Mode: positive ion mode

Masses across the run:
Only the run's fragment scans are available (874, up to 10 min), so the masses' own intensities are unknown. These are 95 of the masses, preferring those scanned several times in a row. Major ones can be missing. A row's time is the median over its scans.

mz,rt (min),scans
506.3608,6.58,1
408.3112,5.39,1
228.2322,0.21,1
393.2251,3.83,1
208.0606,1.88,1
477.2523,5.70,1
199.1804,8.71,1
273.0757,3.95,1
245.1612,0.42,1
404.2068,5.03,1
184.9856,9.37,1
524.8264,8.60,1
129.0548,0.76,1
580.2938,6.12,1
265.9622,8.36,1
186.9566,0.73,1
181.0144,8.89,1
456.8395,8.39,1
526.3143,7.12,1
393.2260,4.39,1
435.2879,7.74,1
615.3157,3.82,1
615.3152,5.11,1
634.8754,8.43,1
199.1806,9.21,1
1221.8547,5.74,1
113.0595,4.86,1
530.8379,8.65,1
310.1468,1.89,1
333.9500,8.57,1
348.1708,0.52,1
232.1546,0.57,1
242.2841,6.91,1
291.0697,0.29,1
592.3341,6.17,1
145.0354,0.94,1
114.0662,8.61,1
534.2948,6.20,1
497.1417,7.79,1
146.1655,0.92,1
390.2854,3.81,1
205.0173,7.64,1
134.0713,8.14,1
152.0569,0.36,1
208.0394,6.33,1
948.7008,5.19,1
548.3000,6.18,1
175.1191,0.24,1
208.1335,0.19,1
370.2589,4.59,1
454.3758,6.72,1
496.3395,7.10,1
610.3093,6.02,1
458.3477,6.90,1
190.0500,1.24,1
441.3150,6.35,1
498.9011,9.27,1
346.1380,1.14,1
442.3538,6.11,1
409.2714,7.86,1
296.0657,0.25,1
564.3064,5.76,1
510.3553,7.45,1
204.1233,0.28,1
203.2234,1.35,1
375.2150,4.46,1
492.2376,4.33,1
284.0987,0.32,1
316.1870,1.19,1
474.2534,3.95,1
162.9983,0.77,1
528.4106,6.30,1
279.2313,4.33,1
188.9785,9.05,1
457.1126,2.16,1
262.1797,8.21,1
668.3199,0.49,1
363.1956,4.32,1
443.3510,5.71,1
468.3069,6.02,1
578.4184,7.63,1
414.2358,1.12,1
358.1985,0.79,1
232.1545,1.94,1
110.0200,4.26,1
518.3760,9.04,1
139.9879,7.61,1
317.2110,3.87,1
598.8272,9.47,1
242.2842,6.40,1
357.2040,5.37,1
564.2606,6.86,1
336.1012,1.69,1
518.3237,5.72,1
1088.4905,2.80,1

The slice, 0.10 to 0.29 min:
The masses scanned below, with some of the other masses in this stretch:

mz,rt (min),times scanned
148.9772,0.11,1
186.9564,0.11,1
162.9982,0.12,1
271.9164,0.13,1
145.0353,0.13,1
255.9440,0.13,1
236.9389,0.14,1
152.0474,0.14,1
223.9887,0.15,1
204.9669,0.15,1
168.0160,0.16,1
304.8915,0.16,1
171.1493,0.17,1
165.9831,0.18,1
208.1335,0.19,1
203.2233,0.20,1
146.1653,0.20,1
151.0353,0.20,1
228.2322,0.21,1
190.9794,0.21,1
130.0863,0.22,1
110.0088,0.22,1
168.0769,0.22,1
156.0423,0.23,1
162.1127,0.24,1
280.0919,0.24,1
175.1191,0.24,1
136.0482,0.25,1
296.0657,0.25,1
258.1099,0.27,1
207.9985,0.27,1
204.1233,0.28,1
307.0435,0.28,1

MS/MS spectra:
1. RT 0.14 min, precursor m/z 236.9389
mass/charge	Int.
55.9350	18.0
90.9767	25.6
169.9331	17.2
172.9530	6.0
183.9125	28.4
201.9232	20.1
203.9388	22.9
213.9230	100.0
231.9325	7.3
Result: Likely inorganic or metal-containing ion.

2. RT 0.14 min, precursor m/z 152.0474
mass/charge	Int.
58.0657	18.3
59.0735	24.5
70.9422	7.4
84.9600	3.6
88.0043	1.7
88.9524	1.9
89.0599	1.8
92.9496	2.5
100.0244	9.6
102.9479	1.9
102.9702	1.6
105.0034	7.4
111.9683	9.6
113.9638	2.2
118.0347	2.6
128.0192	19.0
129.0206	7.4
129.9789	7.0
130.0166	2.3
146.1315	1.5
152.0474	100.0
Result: Small ions: 89.0599 C4H9O2+, 58.0657 C3H8N+.

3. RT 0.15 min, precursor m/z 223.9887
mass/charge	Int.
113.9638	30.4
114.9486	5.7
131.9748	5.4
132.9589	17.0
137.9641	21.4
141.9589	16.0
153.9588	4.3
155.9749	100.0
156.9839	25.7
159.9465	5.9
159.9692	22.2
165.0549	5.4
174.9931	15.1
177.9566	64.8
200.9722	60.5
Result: Likely inorganic or metal-containing ion.

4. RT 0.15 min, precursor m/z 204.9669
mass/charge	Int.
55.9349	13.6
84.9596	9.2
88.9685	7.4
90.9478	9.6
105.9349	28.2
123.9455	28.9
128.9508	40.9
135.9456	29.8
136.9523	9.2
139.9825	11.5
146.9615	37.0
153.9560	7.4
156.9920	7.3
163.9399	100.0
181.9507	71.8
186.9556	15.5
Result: Likely inorganic or metal-containing ion.

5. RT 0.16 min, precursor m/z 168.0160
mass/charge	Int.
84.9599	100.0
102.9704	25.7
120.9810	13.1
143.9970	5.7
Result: Likely inorganic or metal-containing ion.

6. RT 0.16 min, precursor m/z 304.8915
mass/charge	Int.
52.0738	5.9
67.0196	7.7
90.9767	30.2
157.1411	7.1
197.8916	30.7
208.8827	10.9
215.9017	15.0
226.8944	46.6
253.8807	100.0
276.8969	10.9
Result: Likely inorganic or metal-containing ion.

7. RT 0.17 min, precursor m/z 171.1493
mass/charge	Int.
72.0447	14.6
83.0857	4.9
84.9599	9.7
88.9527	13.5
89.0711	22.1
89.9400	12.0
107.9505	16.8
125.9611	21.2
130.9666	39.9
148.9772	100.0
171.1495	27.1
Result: Ion formula probably C9H19N2O+. Some main peaks are unassigned, so the spectrum may be mixed.

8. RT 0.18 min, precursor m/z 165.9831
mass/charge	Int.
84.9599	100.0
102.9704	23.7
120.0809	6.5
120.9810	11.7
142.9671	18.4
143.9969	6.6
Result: Likely inorganic or metal-containing ion.

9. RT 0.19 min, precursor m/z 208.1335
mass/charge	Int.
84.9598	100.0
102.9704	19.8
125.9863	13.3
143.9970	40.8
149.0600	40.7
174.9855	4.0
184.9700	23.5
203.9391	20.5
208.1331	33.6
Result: Ion formula probably C12H18NO2+. Some main peaks are unassigned, so the spectrum may be mixed.

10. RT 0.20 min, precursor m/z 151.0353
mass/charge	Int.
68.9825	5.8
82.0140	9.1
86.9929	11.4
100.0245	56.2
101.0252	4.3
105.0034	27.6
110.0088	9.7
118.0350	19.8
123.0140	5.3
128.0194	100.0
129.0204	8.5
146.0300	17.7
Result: Reads as magnesium adduct ion (MgC5H7N2O2+).

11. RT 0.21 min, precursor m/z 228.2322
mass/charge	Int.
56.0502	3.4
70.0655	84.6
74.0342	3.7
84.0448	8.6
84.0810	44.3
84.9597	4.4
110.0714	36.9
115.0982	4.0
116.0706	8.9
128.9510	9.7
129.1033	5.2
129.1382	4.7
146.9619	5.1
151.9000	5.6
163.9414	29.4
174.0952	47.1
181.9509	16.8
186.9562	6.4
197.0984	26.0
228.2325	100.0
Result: Likely formula C14H29NO ([M+H]+, ion C14H30NO+).

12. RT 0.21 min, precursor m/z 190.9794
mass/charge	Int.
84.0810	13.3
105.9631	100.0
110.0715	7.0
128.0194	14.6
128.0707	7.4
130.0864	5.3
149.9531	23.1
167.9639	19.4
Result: Likely inorganic or metal-containing ion.

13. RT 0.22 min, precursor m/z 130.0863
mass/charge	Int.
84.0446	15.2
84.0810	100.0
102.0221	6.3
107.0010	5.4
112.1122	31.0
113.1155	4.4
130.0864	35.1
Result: [M+H]+ of C6H11NO2; best candidate, uncertain: Pipecolic acid, O=C(O)C1CCCCN1. Class: Carboxylic acids and derivatives.
Candidates for C6H11NO2 [M+H]+, with the chance of each:
- Pipecolic acid, O=C(O)C1CCCCN1: 0.60
- not listed: 0.40
Assigned peaks:
- m/z 84.0446 C4H6NO+ loss of C2H6O
- m/z 84.0810 C5H10N+ loss of CH2O2
- m/z 130.0864 C6H12NO2+ (precursor)

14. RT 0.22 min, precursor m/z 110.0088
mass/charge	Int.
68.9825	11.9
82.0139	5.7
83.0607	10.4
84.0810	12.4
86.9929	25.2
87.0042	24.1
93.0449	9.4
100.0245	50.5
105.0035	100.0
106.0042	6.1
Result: Reads as magnesium adduct ion (MgC3H4NO2+).

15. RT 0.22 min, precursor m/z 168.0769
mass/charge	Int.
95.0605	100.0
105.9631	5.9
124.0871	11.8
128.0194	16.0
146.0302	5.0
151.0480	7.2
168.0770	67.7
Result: [M+H]+ of C7H9N3O2, probably Spinacine, O=C(O)C1Cc2[nH]cnc2CN1. Class: Carboxylic acids and derivatives. A better scan would help confirm this.
Candidates for C7H9N3O2 [M+H]+, with the chance of each:
- Spinacine, O=C(O)C1Cc2[nH]cnc2CN1: 0.80
- not listed: 0.20
Assigned peaks:
- m/z 95.0605 C5H7N2+ loss of C2H3NO2
- m/z 124.0871 C6H10N3+ loss of CO2
- m/z 168.0770 C7H10N3O2+ (precursor)

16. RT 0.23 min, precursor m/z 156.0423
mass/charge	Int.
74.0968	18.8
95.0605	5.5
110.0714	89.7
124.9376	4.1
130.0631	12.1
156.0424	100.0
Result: Likely inorganic or metal-containing ion. A better scan would help confirm this.

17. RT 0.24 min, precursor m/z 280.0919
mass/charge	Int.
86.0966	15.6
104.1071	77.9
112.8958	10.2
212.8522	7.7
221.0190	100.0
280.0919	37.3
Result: [M+Na]+ of C8H20NO6P: Glycero-3-phosphocholine, C[N+](C)(C)CCOP(=O)([O-])OCC(O)CO. Class: Glycerophospholipids.
Candidates for C8H20NO6P [M+Na]+, with the chance of each:
- Glycero-3-phosphocholine, C[N+](C)(C)CCOP(=O)([O-])OCC(O)CO: 0.97
- not listed: 0.03
Assigned peaks:
- m/z 86.0966 C5H12N+
- m/z 104.1071 C5H14NO+ choline
- m/z 221.0190 C5H11NaO6P+ from *CCOP(=O)([O-])OCC(O)CO
- m/z 280.0919 C8H20NNaO6P+ (precursor)

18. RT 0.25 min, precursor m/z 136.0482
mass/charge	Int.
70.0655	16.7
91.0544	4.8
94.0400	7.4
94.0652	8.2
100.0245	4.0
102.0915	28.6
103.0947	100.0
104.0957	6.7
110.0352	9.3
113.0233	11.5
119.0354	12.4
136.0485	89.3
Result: Ion formula probably C4H7N3NaO+. Another ion of the same compound would help confirm this.

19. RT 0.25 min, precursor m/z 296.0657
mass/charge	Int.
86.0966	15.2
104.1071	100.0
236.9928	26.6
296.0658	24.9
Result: Elutes with scan 17, and the two masses fit one molecule, C8H20NO6P, as [M+Na]+ there and [M+K]+ here. [M+K]+ of C8H20NO6P, probably Glycero-3-phosphocholine, C[N+](C)(C)CCOP(=O)([O-])OCC(O)CO. Class: Glycerophospholipids.
Candidates for C8H20NO6P [M+K]+, with the chance of each:
- Glycero-3-phosphocholine, C[N+](C)(C)CCOP(=O)([O-])OCC(O)CO: 0.87
- not listed: 0.13
Assigned peaks:
- m/z 86.0966 C5H12N+
- m/z 104.1071 C5H14NO+ choline
- m/z 236.9928 C5H11KO6P+ from *CCOP(=O)([O-])OCC(O)CO
- m/z 296.0658 C8H20KNO6P+ (precursor)

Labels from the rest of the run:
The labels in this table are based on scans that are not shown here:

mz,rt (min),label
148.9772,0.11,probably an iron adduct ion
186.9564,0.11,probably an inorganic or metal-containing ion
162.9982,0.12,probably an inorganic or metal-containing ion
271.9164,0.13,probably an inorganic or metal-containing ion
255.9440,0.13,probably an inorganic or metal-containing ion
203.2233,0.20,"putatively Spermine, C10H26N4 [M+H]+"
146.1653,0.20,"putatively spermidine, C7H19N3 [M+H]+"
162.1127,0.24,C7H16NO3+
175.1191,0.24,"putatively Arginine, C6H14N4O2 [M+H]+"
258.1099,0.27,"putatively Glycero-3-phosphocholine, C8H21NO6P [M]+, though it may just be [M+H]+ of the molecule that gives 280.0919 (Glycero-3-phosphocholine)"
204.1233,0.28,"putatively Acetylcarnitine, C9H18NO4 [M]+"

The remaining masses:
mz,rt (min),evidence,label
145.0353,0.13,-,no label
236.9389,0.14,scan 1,probably an inorganic or metal-containing ion
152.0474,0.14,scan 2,no label
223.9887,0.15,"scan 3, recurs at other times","probably an inorganic or metal-containing ion (perhaps background, or a peak's tail)"
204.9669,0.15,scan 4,probably an inorganic or metal-containing ion
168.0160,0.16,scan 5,probably an inorganic or metal-containing ion
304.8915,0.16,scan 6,probably an inorganic or metal-containing ion
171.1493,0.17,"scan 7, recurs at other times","tentatively C9H19N2O+ (the spectrum may be mixed) (perhaps background, or a peak's tail)"
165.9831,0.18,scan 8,probably an inorganic or metal-containing ion
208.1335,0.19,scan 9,tentatively C12H18NO2+ (the spectrum may be mixed)
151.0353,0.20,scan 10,probably a magnesium adduct ion
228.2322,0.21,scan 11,probably C14H29NO [M+H]+
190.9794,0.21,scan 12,probably an inorganic or metal-containing ion
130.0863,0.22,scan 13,"tentatively Pipecolic acid, C6H11NO2 [M+H]+"
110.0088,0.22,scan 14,probably a magnesium adduct ion
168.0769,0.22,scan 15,"likely Spinacine, C7H9N3O2 [M+H]+"
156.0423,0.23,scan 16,probably an inorganic or metal-containing ion
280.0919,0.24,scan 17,"Glycero-3-phosphocholine, C8H20NO6P [M+Na]+"
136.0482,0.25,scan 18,tentatively C4H7N3NaO+
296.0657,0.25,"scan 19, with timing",probably [M+K]+ of the molecule that gives 280.0919 (Glycero-3-phosphocholine)
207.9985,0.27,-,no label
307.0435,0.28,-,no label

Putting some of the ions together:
- At 0.24 min, 2 masses probably come from one molecule, Glycero-3-phosphocholine (C8H20NO6P): 280.0919 [M+Na]+ and 296.0657 [M+K]+.